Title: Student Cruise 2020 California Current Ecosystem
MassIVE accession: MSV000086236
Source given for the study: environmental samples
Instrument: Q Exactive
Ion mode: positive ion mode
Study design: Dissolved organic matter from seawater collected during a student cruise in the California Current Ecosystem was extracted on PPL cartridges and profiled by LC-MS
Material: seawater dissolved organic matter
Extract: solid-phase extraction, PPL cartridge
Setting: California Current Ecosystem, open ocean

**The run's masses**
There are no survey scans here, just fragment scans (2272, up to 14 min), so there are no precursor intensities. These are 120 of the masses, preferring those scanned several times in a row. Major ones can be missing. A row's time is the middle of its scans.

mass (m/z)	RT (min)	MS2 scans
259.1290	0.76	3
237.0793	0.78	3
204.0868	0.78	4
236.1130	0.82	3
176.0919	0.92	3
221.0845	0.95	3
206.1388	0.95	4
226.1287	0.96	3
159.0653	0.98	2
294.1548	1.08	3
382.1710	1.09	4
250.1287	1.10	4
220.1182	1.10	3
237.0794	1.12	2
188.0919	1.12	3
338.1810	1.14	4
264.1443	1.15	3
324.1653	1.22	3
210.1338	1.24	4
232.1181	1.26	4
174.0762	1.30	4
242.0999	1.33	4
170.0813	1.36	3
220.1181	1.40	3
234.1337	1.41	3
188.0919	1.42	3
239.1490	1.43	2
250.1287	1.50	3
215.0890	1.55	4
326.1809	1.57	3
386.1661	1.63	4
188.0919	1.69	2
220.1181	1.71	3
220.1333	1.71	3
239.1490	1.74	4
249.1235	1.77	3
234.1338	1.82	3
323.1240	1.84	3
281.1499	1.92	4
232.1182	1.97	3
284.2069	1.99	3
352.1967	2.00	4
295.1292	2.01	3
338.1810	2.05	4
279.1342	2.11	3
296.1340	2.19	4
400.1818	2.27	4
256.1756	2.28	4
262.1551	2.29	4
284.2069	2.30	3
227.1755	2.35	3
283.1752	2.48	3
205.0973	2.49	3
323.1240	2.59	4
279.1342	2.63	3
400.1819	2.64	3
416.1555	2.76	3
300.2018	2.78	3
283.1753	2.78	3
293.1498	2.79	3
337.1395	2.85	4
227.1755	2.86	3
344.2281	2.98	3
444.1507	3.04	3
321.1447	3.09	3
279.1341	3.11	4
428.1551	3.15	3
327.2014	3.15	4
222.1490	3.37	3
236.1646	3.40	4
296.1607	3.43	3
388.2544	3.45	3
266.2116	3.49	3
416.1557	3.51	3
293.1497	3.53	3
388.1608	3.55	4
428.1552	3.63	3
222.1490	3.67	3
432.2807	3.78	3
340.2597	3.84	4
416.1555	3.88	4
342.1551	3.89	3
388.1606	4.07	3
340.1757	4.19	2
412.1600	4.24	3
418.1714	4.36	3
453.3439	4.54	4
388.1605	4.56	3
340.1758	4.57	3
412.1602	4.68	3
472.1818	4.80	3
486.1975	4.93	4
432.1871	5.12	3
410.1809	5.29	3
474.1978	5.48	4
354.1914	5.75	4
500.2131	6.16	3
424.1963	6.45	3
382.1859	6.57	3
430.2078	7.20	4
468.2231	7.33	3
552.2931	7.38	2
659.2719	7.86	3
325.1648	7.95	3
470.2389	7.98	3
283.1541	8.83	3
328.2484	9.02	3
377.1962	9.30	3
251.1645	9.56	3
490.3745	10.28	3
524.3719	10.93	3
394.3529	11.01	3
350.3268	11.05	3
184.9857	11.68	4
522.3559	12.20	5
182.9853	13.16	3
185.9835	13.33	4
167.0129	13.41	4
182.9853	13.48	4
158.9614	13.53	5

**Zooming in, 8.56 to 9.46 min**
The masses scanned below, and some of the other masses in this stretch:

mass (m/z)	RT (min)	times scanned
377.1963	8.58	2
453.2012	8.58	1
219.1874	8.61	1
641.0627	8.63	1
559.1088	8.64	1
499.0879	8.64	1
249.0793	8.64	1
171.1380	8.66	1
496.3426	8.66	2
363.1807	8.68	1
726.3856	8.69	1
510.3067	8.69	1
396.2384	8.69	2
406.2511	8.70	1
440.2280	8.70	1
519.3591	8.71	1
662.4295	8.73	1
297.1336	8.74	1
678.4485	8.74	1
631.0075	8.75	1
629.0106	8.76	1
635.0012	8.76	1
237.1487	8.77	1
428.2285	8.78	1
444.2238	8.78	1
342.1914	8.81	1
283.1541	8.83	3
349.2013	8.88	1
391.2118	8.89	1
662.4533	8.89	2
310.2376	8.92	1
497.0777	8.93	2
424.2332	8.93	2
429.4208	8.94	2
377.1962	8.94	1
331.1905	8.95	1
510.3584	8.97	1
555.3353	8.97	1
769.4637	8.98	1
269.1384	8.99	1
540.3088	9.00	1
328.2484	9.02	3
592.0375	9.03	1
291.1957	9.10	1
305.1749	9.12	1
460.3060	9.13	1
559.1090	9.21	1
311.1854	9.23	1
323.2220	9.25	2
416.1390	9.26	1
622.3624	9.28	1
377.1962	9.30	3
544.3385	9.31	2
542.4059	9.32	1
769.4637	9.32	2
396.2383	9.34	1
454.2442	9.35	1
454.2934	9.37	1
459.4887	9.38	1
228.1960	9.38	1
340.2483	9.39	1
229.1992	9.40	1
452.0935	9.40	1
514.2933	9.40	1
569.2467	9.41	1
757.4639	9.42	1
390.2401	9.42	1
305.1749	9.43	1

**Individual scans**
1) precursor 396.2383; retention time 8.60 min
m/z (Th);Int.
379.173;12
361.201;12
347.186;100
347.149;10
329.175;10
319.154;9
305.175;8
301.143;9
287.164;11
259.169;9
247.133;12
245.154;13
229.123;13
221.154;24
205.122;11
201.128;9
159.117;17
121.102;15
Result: C21H34NO6+; most likely C21H30O6 as [M+NH4]+. No structure assigned.

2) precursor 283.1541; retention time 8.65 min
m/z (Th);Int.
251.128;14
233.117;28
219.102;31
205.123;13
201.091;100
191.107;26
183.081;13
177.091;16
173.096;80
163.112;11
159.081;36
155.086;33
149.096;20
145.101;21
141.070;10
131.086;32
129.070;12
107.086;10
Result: C15H23O5+; most likely C15H22O5 as [M+H]+. No structure assigned.
Fragment ions: 107.086 = C8H11+ | 129.070 = C10H9+ | 131.086 = C10H11+ | 141.070 = C11H9+ | 145.101 = C11H13+ | 149.096 = C10H13O+ | 155.086 = C12H11+ | 163.112 = C11H15O+ | 173.096 = C12H13O+ | 177.091 = C11H13O2+ | 183.081 = C13H11O+ | 191.107 = C12H15O2+ (C3H8O3 lost) | 201.091 = C13H13O2+ | 205.123 = C13H17O2+ (C2H6O3 lost) | 219.102 = C13H15O3+ | 233.117 = C14H17O3+ | 251.128 = C14H19O4+ (CH4O lost)

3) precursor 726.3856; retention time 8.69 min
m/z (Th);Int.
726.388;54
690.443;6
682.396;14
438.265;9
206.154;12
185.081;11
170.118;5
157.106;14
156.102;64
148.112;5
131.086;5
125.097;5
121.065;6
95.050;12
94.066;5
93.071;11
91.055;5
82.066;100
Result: Small ions: 156.102 C8H14NO2+, 148.112 C10H14N+, 121.065 C8H9O+, 95.050 C6H7O+, 93.071 C7H9+, 91.055 C7H7+, 82.066 C5H8N+. Ranked ion formulas (unconfirmed): C40H56NO11+ 0.46. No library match.

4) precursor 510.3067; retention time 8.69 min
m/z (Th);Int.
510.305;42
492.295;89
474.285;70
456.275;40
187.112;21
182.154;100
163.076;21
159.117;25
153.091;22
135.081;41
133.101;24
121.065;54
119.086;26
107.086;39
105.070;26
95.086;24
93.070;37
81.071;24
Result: C27H44NO8+; most likely C27H43NO8 as [M+H]+. No structure assigned.
Fragment ions: 81.071 = C6H9+ | 93.070 = C7H9+ | 95.086 = C7H11+ | 105.070 = C8H9+ | 107.086 = C8H11+ | 119.086 = C9H11+ | 121.065 = C8H9O+ | 133.101 = C10H13+ | 135.081 = C9H11O+ | 153.091 = C9H13O2+ | 159.117 = C12H15+ | 163.076 = C10H11O2+ | 182.154 = C11H20NO+ | 187.112 = C13H15O+ | 456.275 = C27H38NO5+ (3 H2O lost) | 510.305 = C27H44NO8+ precursor

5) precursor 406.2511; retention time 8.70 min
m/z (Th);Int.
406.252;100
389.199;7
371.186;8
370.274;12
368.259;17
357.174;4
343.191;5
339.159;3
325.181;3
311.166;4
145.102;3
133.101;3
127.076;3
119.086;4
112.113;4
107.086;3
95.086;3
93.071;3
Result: Small ions: 145.102 C11H13+, 133.101 C10H13+, 127.076 C7H11O2+, 119.086 C9H11+, 112.113 C7H14N+, 107.086 C8H11+, 95.086 C7H11+, 93.071 C7H9+. Formula: undetermined. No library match.

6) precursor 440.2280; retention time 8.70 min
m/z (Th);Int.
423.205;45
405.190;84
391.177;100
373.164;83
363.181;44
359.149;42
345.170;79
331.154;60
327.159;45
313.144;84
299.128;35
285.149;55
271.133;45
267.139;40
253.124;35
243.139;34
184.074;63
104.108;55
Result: Small ions: 104.108 C5H14NO+. Formula: undetermined. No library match.

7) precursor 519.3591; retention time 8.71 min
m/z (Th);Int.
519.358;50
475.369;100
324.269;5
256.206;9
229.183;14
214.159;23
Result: C33H47N2O3+; most likely C33H46N2O3 as [M+H]+. No structure assigned.
Fragment ions: 214.159 = C15H20N+ | 229.183 = C16H23N+• | 256.206 = C18H26N+ | 324.269 = C23H34N+ | 475.369 = C32H47N2O+ (CO2 lost) | 519.358 = C33H47N2O3+ precursor

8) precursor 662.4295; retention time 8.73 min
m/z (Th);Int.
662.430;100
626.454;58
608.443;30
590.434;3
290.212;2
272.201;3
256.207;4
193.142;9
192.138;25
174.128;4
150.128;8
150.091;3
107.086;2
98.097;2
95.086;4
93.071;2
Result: Small ions: 174.128 C12H16N+, 150.128 C10H16N+, 95.086 C7H11+. Formula: undetermined. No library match.

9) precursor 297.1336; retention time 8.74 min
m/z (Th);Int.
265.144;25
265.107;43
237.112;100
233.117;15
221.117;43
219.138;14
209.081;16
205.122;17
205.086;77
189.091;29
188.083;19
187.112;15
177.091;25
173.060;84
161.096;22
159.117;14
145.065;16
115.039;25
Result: C15H21O6+; most likely C15H20O6 as [M+H]+. No structure assigned.
Fragment ions: 115.039 = C5H7O3+ | 145.065 = C10H9O+ | 159.117 = C12H15+ | 161.096 = C11H13O+ | 177.091 = C11H13O2+ | 187.112 = C13H15O+ | 188.083 = C12H12O2+• | 189.091 = C12H13O2+ | 205.086 = C12H13O3+ (C3H8O3 lost) | 209.081 = C11H13O4+ (C4H8O2 lost) | 219.138 = C14H19O2+ (CH2O4 lost) | 221.117 = C13H17O3+ (C2H4O3 lost) | 265.107 = C14H17O5+ (CH4O lost)

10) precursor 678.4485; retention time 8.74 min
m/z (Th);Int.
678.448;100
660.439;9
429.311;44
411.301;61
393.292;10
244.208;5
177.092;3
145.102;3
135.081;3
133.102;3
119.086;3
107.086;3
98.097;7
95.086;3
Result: Precursor loses H2O to 660.439. Ranked ion formulas (unconfirmed): C40H60N3O6+ 0.66. If right, neutral C40H59N3O6, [M+H]+. If C40H60N3O6+: peaks explained: 660.439 C40H58N3O5+, 393.292 C26H37N2O+, 244.208 C17H26N+, 177.092 C11H13O2+, 145.102 C11H13+, 135.081 C9H11O+, 133.102 C10H13+, 119.086 C9H11+, 107.086 C8H11+, 98.097 C6H12N+, 95.086 C7H11+. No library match.

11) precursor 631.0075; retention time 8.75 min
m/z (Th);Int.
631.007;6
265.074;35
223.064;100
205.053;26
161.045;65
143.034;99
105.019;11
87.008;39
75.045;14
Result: Small ions: 105.019 C3H5O4+, 87.008 C3H3O3+, 75.045 C3H7O2+. Formula: undetermined. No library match.

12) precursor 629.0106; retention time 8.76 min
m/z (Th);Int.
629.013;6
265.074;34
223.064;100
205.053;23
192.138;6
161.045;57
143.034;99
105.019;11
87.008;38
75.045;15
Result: Small ions: 105.019 C3H5O4+, 87.008 C3H3O3+, 75.045 C3H7O2+. Formula: undetermined. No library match.

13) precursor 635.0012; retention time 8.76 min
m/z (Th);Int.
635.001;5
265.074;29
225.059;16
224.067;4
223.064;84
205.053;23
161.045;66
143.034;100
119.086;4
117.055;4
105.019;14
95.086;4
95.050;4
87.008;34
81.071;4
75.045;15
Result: Small ions: 105.019 C3H5O4+, 87.008 C3H3O3+, 75.045 C3H7O2+. Formula: undetermined. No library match.

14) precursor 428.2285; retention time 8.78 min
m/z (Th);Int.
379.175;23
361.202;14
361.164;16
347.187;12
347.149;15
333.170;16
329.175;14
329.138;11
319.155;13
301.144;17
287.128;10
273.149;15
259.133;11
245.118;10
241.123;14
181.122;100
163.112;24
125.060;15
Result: Tentative composition C21H34NO8+.
Fragment ions: 125.060 = C7H9O2+ | 163.112 = C11H15O+ | 181.122 = C11H17O2+ | 301.144 = C18H21O4+ | 319.155 = C18H23O5+ | 329.175 = C20H25O4+ | 333.170 = C19H25O5+ | 347.187 = C20H27O5+

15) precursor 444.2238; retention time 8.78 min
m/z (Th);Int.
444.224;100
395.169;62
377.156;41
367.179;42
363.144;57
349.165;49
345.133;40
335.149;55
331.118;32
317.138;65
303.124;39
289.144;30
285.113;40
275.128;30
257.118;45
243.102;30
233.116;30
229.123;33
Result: Likely calcium adduct ion: CaC18H39NO7Na+.

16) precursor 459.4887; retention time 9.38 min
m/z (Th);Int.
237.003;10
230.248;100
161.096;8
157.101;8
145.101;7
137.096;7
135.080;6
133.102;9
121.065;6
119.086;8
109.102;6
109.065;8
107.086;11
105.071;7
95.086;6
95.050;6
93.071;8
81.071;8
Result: Tentative composition C28H63N2O2+.
Fragment ions: 81.071 = C6H9+ | 93.071 = C7H9+ | 95.086 = C7H11+ | 107.086 = C8H11+ | 109.102 = C8H13+ | 230.248 = C14H32NO+

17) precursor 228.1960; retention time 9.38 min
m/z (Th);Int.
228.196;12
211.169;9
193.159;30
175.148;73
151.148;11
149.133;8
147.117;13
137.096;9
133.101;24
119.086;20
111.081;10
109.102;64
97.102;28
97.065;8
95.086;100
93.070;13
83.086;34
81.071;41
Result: Ion formula C13H26NO2+; adduct and structure open. Class: Fatty Acyls.
Fragment ions: 81.071 = C6H9+ | 83.086 = C6H11+ | 93.070 = C7H9+ | 95.086 = C7H11+ | 97.065 = C6H9O+ | 97.102 = C7H13+ | 109.102 = C8H13+ | 111.081 = C7H11O+ | 119.086 = C9H11+ | 133.101 = C10H13+ | 147.117 = C11H15+ | 149.133 = C11H17+ | 151.148 = C11H19+ (C2H7NO2 lost) | 175.148 = C13H19+ (2 H2O + NH3 lost) | 193.159 = C13H21O+ (H2O + NH3 lost) | 211.169 = C13H23O2+ (NH3 lost) | 228.196 = C13H26NO2+ precursor

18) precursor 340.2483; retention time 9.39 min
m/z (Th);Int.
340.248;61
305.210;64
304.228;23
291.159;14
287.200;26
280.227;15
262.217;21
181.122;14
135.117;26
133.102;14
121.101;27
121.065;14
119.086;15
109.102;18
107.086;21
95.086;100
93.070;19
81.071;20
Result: Ion formula C19H34NO4+; adduct and structure open.
Fragment ions: 81.071 = C6H9+ | 93.070 = C7H9+ | 95.086 = C7H11+ | 107.086 = C8H11+ | 109.102 = C8H13+ | 119.086 = C9H11+ | 121.065 = C8H9O+ | 121.101 = C9H13+ | 133.102 = C10H13+ | 135.117 = C10H15+ | 181.122 = C11H17O2+ | 262.217 = C17H28NO+ (C2H6O3 lost) | 304.228 = C19H30NO2+ (2 H2O lost) | 340.248 = C19H34NO4+ precursor

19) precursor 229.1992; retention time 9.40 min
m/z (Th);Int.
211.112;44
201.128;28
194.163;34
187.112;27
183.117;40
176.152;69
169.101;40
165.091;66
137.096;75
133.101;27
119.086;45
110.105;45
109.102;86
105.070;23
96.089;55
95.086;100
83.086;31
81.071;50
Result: Ion formula C13H26NO2+; adduct and structure open. The selected precursor is its M+1 isotope peak.

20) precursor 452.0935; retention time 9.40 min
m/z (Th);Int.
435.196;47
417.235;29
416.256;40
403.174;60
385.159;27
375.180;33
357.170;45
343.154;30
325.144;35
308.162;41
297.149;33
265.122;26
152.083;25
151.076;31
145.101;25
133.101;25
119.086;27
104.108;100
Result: Small ions: 145.101 C11H13+, 119.086 C9H11+, 104.108 C5H14NO+. Formula: undetermined. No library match.

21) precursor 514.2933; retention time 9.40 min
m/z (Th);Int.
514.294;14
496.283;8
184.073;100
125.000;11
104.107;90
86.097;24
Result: LPC 18:5, C26H44NO7P, [M+H]+; lysophosphatidylcholine by its class-specific fragments.
Fragment ions: 86.097 = C5H12N+ | 104.107 = C5H14NO+ | 125.000 = C2H6O4P+ | 184.073 = C5H15NO4P+ | 496.283 = C26H43NO6P+ (H2O lost) | 514.294 = C26H45NO7P+ precursor

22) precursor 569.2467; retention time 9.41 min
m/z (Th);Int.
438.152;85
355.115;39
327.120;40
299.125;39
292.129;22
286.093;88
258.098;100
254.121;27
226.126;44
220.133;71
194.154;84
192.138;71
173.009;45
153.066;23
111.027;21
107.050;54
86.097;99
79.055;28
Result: C26H41N4O6S2+; most likely C26H40N4O6S2 as [M+H]+. No structure assigned.
Fragment ions: 79.055 = C6H7+ | 86.097 = C5H12N+ | 107.050 = C7H7O+ | 111.027 = C6H7S+ | 153.066 = C7H9N2O2+ | 192.138 = C12H18NO+ | 194.154 = C12H20NO+ | 220.133 = C13H18NO2+ | 226.126 = C12H20NOS+ | 254.121 = C13H20NO2S+ | 286.093 = C11H18N4OS2+•

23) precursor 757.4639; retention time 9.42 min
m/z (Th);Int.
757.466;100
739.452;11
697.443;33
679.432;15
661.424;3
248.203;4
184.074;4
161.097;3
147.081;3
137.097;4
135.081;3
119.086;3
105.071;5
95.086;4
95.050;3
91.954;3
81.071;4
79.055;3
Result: C42H65N2O10+; most likely C42H64N2O10 as [M+H]+. No structure assigned. A better scan would help confirm this.
Fragment ions: 79.055 = C6H7+ | 81.071 = C6H9+ | 95.050 = C6H7O+ | 95.086 = C7H11+ | 105.071 = C8H9+ | 119.086 = C9H11+ | 135.081 = C9H11O+ | 137.097 = C9H13O+ | 147.081 = C10H11O+ | 161.097 = C11H13O+ | 248.203 = C16H26NO+ | 661.424 = C40H57N2O6+ | 679.432 = C37H61NO10+• | 697.443 = C40H61N2O8+ (C2H4O2 lost) | 757.466 = C42H65N2O10+ precursor

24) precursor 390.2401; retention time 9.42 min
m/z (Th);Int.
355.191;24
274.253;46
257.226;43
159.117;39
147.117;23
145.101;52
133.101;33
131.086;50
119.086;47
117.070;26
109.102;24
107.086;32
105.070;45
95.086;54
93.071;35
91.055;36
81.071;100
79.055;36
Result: Small ions: 159.117 C12H15+, 147.117 C11H15+, 145.101 C11H13+, 133.101 C10H13+, 131.086 C10H11+, 119.086 C9H11+, 117.070 C9H9+, 109.102 C8H13+, 107.086 C8H11+, 105.070 C8H9+, 95.086 C7H11+, 93.071 C7H9+, 91.055 C7H7+, 81.071 C6H9+, 79.055 C6H7+. Formula: undetermined. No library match.

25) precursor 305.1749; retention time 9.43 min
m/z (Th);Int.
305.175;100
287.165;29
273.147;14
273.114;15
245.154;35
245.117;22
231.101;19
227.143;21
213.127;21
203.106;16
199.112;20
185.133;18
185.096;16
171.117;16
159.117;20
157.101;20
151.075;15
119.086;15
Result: Ion formula C18H25O4+; adduct and structure open.
Fragment ions: 119.086 = C9H11+ | 151.075 = C9H11O2+ | 157.101 = C12H13+ | 159.117 = C12H15+ | 171.117 = C13H15+ | 185.096 = C13H13O+ | 185.133 = C14H17+ | 199.112 = C14H15O+ | 213.127 = C15H17O+ (C3H8O3 lost) | 227.143 = C16H19O+ (C2H6O3 lost) | 287.165 = C18H23O3+ (H2O lost) | 305.175 = C18H25O4+ precursor

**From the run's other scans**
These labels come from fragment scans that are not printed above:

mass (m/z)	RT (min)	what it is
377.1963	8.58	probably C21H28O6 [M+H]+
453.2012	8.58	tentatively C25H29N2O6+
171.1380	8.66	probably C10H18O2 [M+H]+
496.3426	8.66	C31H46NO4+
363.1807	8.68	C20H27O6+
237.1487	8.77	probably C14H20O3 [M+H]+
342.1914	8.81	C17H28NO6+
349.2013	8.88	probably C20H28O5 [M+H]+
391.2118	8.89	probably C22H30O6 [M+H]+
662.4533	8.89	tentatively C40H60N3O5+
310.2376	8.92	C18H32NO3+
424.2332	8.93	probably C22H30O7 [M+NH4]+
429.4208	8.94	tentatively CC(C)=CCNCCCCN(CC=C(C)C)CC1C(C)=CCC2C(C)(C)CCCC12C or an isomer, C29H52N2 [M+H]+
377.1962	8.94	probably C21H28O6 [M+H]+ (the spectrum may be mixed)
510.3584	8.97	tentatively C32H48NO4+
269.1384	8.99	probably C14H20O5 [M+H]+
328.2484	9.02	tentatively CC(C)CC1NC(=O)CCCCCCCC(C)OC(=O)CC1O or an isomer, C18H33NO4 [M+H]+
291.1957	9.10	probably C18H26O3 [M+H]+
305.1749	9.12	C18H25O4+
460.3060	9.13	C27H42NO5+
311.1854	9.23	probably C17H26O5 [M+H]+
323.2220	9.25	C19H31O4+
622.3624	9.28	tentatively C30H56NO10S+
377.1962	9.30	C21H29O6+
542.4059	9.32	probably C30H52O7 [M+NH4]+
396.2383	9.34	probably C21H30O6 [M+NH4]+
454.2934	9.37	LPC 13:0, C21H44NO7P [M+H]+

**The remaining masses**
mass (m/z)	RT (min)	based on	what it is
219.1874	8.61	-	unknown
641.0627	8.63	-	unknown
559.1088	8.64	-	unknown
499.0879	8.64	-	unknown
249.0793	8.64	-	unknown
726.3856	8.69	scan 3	unknown
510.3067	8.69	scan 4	probably C27H43NO8 [M+H]+
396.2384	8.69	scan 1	probably C21H30O6 [M+NH4]+
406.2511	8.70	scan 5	unknown
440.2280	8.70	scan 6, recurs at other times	unknown (perhaps background, or a peak's tail)
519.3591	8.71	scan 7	probably C33H46N2O3 [M+H]+
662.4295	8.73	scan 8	unknown
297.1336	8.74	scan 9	probably C15H20O6 [M+H]+
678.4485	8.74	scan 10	unknown
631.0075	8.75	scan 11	unknown
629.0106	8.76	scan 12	unknown
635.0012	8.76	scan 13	unknown
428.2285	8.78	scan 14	tentatively C21H34NO8+
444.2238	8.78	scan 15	probably a calcium adduct ion
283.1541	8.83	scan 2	probably C15H22O5 [M+H]+
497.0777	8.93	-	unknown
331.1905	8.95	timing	probably [M+H-H2O]+ of the molecule that gives 349.2013 (C20H28O5)
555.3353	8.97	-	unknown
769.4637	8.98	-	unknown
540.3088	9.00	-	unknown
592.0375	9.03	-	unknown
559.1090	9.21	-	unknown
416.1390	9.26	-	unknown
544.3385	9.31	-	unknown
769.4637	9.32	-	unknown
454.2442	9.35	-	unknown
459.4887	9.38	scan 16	tentatively C28H63N2O2+
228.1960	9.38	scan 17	C13H26NO2+
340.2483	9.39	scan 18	C19H34NO4+
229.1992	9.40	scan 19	perhaps an isotope peak of C13H26NO2+
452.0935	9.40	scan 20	unknown
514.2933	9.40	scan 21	LPC 18:5, C26H44NO7P [M+H]+
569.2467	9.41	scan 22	probably C26H40N4O6S2 [M+H]+
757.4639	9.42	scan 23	probably C42H64N2O10 [M+H]+
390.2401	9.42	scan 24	unknown
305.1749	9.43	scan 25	C18H25O4+

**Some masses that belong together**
- At 8.88 min, 2 masses probably come from one molecule, C20H28O5: 349.2013 [M+H]+ and 331.1905 [M+H-H2O]+.